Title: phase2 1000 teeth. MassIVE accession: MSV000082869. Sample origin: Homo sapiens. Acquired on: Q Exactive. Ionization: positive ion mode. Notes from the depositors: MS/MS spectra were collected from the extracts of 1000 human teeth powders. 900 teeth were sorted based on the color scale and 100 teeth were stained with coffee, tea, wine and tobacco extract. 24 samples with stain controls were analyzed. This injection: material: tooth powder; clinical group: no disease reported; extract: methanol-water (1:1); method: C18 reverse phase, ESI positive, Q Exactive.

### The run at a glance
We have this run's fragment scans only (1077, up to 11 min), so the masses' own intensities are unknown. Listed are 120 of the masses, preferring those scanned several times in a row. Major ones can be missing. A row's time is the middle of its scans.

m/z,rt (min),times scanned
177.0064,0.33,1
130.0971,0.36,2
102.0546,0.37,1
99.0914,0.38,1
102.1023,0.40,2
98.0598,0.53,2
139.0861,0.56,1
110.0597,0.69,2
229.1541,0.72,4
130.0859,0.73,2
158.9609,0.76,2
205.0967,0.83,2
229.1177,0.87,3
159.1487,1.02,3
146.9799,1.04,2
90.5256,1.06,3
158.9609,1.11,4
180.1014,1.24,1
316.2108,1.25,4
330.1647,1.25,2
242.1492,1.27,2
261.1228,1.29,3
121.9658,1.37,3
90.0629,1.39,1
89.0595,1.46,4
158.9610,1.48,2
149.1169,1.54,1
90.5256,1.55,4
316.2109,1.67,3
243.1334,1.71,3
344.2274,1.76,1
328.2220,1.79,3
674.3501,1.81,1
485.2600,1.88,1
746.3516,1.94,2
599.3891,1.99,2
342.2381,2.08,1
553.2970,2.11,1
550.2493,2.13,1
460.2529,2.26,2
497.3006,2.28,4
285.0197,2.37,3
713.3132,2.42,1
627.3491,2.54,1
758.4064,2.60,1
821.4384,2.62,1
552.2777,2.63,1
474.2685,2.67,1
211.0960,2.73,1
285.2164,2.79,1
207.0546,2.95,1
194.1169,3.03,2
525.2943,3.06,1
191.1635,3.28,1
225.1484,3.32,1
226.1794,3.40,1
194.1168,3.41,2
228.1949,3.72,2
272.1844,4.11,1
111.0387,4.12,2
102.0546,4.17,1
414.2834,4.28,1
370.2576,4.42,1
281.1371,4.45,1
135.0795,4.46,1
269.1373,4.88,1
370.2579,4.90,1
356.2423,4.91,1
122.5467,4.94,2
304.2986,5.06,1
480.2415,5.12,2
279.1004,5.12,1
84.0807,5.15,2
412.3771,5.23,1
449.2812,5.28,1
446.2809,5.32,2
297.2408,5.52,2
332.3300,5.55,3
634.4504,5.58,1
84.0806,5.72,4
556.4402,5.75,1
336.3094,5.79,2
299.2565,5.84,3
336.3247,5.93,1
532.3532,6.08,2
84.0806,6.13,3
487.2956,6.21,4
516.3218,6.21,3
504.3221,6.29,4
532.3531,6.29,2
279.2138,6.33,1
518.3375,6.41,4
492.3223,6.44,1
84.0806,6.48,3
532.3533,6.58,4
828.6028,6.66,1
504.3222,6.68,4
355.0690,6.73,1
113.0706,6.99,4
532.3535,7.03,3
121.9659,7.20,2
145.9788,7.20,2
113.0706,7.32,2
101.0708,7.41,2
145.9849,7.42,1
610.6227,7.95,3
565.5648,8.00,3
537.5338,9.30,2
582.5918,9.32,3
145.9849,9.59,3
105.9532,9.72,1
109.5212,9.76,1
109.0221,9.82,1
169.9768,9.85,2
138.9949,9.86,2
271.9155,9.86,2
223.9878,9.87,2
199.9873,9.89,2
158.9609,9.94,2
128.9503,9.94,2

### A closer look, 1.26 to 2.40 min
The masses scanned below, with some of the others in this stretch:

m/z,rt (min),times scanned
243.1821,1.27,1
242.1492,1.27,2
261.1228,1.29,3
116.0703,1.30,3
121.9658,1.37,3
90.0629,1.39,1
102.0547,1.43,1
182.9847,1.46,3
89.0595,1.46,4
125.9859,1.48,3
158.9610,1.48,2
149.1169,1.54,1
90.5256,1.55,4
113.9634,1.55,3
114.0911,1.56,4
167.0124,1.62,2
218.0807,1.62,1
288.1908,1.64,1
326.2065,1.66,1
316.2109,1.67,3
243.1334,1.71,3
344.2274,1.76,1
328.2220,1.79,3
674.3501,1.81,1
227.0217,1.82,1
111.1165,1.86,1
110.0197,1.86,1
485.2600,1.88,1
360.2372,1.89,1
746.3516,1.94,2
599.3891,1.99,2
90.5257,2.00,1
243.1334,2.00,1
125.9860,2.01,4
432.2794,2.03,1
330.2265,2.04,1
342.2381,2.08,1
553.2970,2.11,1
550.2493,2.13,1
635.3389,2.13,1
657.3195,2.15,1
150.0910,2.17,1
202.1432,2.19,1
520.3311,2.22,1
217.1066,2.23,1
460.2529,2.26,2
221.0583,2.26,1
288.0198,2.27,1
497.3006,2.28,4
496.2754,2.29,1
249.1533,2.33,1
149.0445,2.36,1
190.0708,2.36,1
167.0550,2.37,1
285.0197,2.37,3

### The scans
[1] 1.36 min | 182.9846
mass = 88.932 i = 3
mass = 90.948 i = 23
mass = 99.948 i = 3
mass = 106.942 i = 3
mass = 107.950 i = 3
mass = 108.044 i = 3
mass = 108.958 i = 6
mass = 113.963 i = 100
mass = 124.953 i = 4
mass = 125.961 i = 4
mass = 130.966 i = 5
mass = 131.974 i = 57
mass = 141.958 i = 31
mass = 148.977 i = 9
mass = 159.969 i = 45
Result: Reads as iron adduct ion (FeC5H7N2O2+).

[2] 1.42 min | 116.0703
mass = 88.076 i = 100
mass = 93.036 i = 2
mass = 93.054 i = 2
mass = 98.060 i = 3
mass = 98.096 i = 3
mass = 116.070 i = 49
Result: C5H10NO2+; most likely C5H9NO2 as [M+H]+. No structure assigned.
Peak formulas, by exact mass:
m/z 88.076 C4H10NO+ (loss of CO)
m/z 116.070 C5H10NO2+ precursor

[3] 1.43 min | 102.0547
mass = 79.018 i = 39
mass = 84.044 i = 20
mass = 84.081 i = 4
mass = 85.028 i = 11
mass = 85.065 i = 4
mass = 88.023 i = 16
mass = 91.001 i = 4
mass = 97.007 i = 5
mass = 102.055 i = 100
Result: C4H8NO2+; most likely C4H7NO2 as [M+H]+. No structure assigned.

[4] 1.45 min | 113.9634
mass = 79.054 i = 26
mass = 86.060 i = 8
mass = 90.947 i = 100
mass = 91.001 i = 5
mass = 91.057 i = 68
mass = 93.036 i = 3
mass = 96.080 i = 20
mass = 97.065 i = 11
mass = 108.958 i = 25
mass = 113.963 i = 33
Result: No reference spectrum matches. Formula: undetermined.

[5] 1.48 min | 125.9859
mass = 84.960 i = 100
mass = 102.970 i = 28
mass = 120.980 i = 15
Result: Reads as calcium adduct ion (CaC3H4NO2+).

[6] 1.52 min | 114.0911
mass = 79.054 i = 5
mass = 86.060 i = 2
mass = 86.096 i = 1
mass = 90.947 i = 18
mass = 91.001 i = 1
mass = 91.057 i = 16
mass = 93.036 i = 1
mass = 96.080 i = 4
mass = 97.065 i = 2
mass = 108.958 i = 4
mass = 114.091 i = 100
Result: Ion formula C6H12NO+; adduct and structure open.

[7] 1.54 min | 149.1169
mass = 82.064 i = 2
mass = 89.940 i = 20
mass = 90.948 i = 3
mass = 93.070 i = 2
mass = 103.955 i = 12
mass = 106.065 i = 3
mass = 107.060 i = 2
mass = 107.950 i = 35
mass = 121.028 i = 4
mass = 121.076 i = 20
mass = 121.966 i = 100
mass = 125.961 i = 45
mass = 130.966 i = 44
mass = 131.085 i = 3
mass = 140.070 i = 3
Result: Reads as inorganic or metal-containing ion.

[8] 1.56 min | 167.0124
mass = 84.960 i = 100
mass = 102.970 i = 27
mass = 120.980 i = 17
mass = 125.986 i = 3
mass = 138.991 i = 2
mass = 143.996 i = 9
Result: Reads as inorganic or metal-containing ion.

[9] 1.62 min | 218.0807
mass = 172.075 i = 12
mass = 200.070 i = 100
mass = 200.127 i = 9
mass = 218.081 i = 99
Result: C12H12NO3+; most likely C12H11NO3 as [M+H]+. No structure assigned.
Structure candidates for C12H11NO3 [M+H]+, most likely first:
0.28 Cc1ccc2c(c1)c(=O)c(C(=O)O)cn2C
0.07 4-hydroxy-7,8-dimethylquinoline-3-carboxylic acid, Cc1ccc2c(O)c(C(=O)O)cnc2c1C
0.05 2,4-dimethyl-1-oxoisoquinoline-8-carboxylic acid, Cc1cn(C)c(=O)c2c(C(=O)O)cccc12
0.60 other
Peak formulas, by exact mass:
m/z 172.075 C11H10NO+ (loss of CH2O2)
m/z 200.070 C12H10NO2+ (loss of H2O)
m/z 218.081 C12H12NO3+ precursor

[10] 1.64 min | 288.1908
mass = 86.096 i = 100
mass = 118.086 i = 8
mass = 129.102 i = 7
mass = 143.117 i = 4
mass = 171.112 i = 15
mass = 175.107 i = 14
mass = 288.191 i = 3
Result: Tentatively Ile-Gly-Val, CCC(C)C(N)C(=O)NCC(=O)NC(C(=O)O)C(C)C or a related isomer (C13H25N3O4, [M+H]+). Class: Polypeptides.
Peak formulas, by exact mass:
m/z 86.096 C5H12N+
m/z 118.086 C5H12NO2+ (loss of C8H14N2O2)
m/z 129.102 C6H13N2O+ (loss of C7H13NO3)
m/z 171.112 C8H15N2O2+ (loss of C5H11NO2)
m/z 175.107 C7H15N2O3+ (loss of C6H11NO)
m/z 288.191 C13H26N3O4+ precursor

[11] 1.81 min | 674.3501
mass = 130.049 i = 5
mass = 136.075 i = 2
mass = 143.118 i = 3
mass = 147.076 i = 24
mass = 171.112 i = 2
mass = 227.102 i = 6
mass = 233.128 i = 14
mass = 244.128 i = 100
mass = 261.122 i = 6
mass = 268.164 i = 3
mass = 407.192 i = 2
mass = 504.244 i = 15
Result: Tentatively CC(N)C(=O)NC(C(=O)N1CCCC1C(=O)NC(Cc1ccc(O)cc1)C(=O)N1CCCC1C(=O)NC(CCC(N)=O)C(=O)O)C(C)C or a related isomer (C32H47N7O9, [M+H]+).
Peak formulas, by exact mass:
m/z 130.049 C5H8NO3+
m/z 147.076 C5H11N2O3+
m/z 227.102 C10H15N2O4+
m/z 233.128 C13H17N2O2+
m/z 244.128 C10H18N3O4+
m/z 261.122 C14H17N2O3+
m/z 504.244 C24H34N5O7+ (loss of C8H14N2O2)

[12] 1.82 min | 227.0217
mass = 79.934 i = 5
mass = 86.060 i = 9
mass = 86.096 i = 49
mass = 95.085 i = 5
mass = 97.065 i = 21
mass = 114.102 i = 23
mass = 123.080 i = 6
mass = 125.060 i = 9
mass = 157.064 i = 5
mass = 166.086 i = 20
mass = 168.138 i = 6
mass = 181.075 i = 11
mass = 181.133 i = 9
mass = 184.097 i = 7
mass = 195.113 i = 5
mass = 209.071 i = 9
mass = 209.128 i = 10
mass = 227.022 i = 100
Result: Reads as inorganic or metal-containing ion. A better scan would help confirm this.

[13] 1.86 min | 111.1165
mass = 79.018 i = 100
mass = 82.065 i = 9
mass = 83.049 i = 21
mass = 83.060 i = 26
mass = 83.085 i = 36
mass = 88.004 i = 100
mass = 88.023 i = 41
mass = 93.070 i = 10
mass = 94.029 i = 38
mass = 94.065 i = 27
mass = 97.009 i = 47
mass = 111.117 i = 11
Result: Ion formula C8H15+; adduct and structure open. A better scan would help confirm this. Some main peaks are unassigned, so the spectrum may be mixed.

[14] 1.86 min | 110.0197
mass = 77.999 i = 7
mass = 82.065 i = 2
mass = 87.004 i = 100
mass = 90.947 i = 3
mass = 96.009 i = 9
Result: Reads as inorganic or metal-containing ion. A better scan would help confirm this.

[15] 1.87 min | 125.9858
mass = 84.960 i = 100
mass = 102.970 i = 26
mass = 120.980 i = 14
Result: Reads as calcium adduct ion (CaC3H4NO2+).

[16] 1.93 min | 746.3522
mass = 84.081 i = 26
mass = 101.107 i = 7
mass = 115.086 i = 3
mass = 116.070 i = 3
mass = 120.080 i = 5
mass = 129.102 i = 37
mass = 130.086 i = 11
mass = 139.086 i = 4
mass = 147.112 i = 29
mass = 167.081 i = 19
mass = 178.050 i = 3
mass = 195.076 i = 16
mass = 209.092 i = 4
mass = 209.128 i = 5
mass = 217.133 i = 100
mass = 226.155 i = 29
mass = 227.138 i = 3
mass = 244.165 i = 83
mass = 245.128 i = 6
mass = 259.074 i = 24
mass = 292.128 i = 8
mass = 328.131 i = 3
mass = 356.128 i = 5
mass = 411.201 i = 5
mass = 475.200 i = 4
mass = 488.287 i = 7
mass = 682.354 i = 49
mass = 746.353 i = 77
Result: C35H52N7O9S+; most likely C35H51N7O9S as [M+H]+. No structure assigned. Class: Polypeptides.
Structure candidates for C35H51N7O9S [M+H]+, most likely first:
0.21 CS(=O)CCC(NC(=O)C1CCC(=O)N1)C(=O)N1CCCC1C(=O)NC(Cc1ccccc1)C(=O)N1CCCC1C(=O)NC(CCCCN)C(=O)O (in silico)
0.79 other
Peak formulas, by exact mass:
m/z 84.081 C5H10N+
m/z 101.107 C5H13N2+
m/z 120.080 C8H10N+
m/z 129.102 C6H13N2O+
m/z 130.086 C6H12NO2+
m/z 139.086 C7H11N2O+
m/z 147.112 C6H15N2O2+
m/z 167.081 C8H11N2O2+
m/z 195.076 C9H11N2O3+
m/z 209.092 C10H13N2O3+
m/z 209.128 C11H17N2O2+
m/z 217.133 C13H17N2O+
m/z 226.155 C11H20N3O2+
m/z 244.165 C11H22N3O3+
m/z 245.128 C14H17N2O2+
m/z 292.128 C14H18N3O4+
m/z 682.354 C34H48N7O8+ (loss of CH4OS)
m/z 746.353 C35H52N7O9S+ precursor

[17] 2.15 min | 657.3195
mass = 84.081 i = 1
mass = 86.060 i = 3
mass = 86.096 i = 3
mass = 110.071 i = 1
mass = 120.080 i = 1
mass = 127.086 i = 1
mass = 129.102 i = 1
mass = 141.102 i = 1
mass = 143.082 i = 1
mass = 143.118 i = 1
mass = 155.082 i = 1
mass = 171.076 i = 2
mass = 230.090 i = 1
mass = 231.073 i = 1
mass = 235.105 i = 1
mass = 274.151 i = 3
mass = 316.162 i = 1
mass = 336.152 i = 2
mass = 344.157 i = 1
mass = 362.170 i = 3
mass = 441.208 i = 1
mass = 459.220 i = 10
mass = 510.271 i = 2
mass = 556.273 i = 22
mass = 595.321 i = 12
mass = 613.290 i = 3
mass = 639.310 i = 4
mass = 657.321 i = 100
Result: C30H46N6NaO9+; most likely C30H46N6O9 as [M+Na]+. No structure assigned. Class: Polypeptides.
Structure candidates for C30H46N6O9 [M+Na]+, most likely first:
0.13 CC(C)CC(NC(=O)C1CCCN1C(=O)C1CCC(=O)N1)C(=O)N1CCCC1C(=O)N1CCCC1C(=O)NC(C(=O)O)C(C)O (in silico)
0.07 CCC(C)C(NC(=O)C1CCCN1C(=O)C1CCC(=O)N1)C(=O)N1CCCC1C(=O)N1CCCC1C(=O)NC(C(=O)O)C(C)O (in silico)
0.80 other
Peak formulas, by exact mass:
m/z 86.060 C4H8NO+
m/z 86.096 C5H12N+
m/z 120.080 C8H10N+
m/z 129.102 C6H13N2O+
m/z 171.076 C7H11N2O3+
m/z 235.105 C10H16N2NaO3+
m/z 362.170 C18H24N3O5+
m/z 510.271 C27H36N5O5+
m/z 595.321 C29H44N6NaO6+ (loss of CH2O3)
m/z 639.310 C30H44N6NaO8+ (loss of H2O)
m/z 657.321 C30H46N6NaO9+ precursor

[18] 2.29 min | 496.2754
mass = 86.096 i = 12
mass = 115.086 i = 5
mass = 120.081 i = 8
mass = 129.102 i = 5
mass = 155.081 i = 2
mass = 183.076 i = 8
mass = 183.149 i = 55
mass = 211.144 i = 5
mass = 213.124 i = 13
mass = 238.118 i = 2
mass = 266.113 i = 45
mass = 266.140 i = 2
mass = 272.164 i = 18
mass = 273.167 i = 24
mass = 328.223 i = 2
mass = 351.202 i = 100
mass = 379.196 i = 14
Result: C23H38N5O7+; most likely C23H37N5O7 as [M+H]+. No structure assigned. Class: Polypeptides.
Structure candidates for C23H37N5O7 [M+H]+, most likely first:
0.15 CCC(C)C(NC(=O)C1CCCN1C(=O)CNC(=O)C1CCC(=O)N1)C(=O)NC(C(=O)O)C(C)C (in silico)
0.04 CC(C)CC(NC(=O)C1CCCN1C(=O)CNC(=O)C1CCC(=O)N1)C(=O)NC(C(=O)O)C(C)C (in silico)
0.81 other
Peak formulas, by exact mass:
m/z 86.096 C5H12N+
m/z 115.086 C5H11N2O+
m/z 120.081 C8H10N+
m/z 129.102 C6H13N2O+
m/z 183.076 C8H11N2O3+
m/z 183.149 C10H19N2O+
m/z 211.144 C11H19N2O2+
m/z 213.124 C10H17N2O3+
m/z 266.113 C12H16N3O4+
m/z 272.164 C17H22NO2+
m/z 351.202 C17H27N4O4+ (loss of C6H11NO3)
m/z 379.196 C18H27N4O5+ (loss of C5H11NO2)

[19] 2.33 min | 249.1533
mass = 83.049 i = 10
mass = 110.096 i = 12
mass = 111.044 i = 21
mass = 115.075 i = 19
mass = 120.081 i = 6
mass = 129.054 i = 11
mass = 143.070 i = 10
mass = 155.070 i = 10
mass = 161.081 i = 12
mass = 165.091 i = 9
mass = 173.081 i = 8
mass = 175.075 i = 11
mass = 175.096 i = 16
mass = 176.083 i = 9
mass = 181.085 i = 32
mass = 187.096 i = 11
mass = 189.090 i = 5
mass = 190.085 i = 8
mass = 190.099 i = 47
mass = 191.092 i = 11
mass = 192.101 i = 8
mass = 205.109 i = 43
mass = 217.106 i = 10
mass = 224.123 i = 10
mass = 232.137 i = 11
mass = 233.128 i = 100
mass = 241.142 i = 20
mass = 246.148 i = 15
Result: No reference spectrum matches. Formula: undetermined. By mass alone: 115.075 C6H11O2+.

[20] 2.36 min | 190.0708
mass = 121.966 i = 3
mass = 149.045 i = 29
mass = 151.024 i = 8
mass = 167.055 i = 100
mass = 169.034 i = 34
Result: Reads as siloxane background ion.

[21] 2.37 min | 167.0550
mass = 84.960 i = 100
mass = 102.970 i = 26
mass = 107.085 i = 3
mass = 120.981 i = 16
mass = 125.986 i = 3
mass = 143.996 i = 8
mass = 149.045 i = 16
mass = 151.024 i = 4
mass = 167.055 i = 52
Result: Ion formula probably C6H7N4O2+. A better scan would help confirm this. Some main peaks are unassigned, so the spectrum may be mixed.

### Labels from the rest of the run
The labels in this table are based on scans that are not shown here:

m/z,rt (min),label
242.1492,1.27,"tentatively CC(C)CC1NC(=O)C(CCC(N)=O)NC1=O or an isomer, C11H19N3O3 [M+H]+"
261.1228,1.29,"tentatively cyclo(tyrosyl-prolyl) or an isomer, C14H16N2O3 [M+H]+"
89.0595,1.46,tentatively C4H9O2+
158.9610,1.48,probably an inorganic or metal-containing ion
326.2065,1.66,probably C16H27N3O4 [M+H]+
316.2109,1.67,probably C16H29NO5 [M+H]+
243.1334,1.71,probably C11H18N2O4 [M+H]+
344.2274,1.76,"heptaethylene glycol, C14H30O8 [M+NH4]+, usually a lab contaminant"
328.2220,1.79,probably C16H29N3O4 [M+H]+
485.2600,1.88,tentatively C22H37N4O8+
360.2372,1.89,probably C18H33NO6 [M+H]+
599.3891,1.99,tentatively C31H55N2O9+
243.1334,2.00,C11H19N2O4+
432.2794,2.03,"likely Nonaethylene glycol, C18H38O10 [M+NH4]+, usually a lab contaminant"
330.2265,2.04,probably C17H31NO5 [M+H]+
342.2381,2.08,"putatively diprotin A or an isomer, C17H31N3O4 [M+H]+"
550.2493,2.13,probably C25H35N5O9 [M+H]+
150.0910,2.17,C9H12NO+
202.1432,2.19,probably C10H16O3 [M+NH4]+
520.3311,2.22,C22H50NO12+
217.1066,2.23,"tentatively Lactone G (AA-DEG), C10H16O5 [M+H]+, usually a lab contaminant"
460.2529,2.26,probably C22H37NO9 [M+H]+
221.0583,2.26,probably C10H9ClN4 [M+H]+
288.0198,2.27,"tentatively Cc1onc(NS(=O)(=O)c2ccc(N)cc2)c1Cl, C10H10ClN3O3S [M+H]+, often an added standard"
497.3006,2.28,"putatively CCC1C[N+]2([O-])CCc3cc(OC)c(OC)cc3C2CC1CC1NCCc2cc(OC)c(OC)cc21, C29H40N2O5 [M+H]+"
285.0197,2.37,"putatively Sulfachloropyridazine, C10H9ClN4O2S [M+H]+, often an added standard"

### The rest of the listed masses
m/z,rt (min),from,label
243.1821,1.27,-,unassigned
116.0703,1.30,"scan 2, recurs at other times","probably C5H9NO2 [M+H]+ (perhaps background, or a peak's tail)"
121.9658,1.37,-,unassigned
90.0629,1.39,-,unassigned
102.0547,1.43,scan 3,probably C4H7NO2 [M+H]+
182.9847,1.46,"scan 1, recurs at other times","probably an iron adduct ion (perhaps background, or a peak's tail)"
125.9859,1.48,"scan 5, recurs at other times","probably a calcium adduct ion (perhaps background, or a peak's tail)"
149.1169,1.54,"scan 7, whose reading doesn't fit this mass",unassigned
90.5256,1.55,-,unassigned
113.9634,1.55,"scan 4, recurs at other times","unassigned (perhaps background, or a peak's tail)"
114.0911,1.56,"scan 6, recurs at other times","probably C6H12NO+ (perhaps background, or a peak's tail)"
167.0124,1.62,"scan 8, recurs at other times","probably an inorganic or metal-containing ion (perhaps background, or a peak's tail)"
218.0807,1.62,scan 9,probably C12H11NO3 [M+H]+
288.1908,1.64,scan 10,"tentatively Ile-Gly-Val or an isomer, C13H25N3O4 [M+H]+"
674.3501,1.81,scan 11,"tentatively CC(N)C(=O)NC(C(=O)N1CCCC1C(=O)NC(Cc1ccc(O)cc1)C(=O)N1CCCC1C(=O)NC(CCC(N)=O)C(=O)O)C(C)C or an isomer, C32H47N7O9 [M+H]+"
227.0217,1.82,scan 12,probably an inorganic or metal-containing ion
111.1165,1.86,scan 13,probably C8H15+ (the spectrum may be mixed)
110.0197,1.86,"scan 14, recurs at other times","probably an inorganic or metal-containing ion (perhaps background, or a peak's tail)"
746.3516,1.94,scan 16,probably C35H51N7O9S [M+H]+
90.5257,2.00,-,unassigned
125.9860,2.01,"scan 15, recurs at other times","probably a calcium adduct ion (perhaps background, or a peak's tail)"
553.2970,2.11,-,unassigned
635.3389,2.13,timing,probably [M+H]+ of the molecule that gives 657.3195 (C30H46N6O9)
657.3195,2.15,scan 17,probably C30H46N6O9 [M+Na]+
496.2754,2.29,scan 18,probably C23H37N5O7 [M+H]+
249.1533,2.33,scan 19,unassigned
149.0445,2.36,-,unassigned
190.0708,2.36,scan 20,probably a siloxane background ion
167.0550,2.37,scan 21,tentatively C6H7N4O2+ (the spectrum may be mixed)

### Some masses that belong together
- At 2.15 min, 2 masses probably come from one molecule, C30H46N6O9: 657.3195 [M+Na]+ and 635.3389 [M+H]+.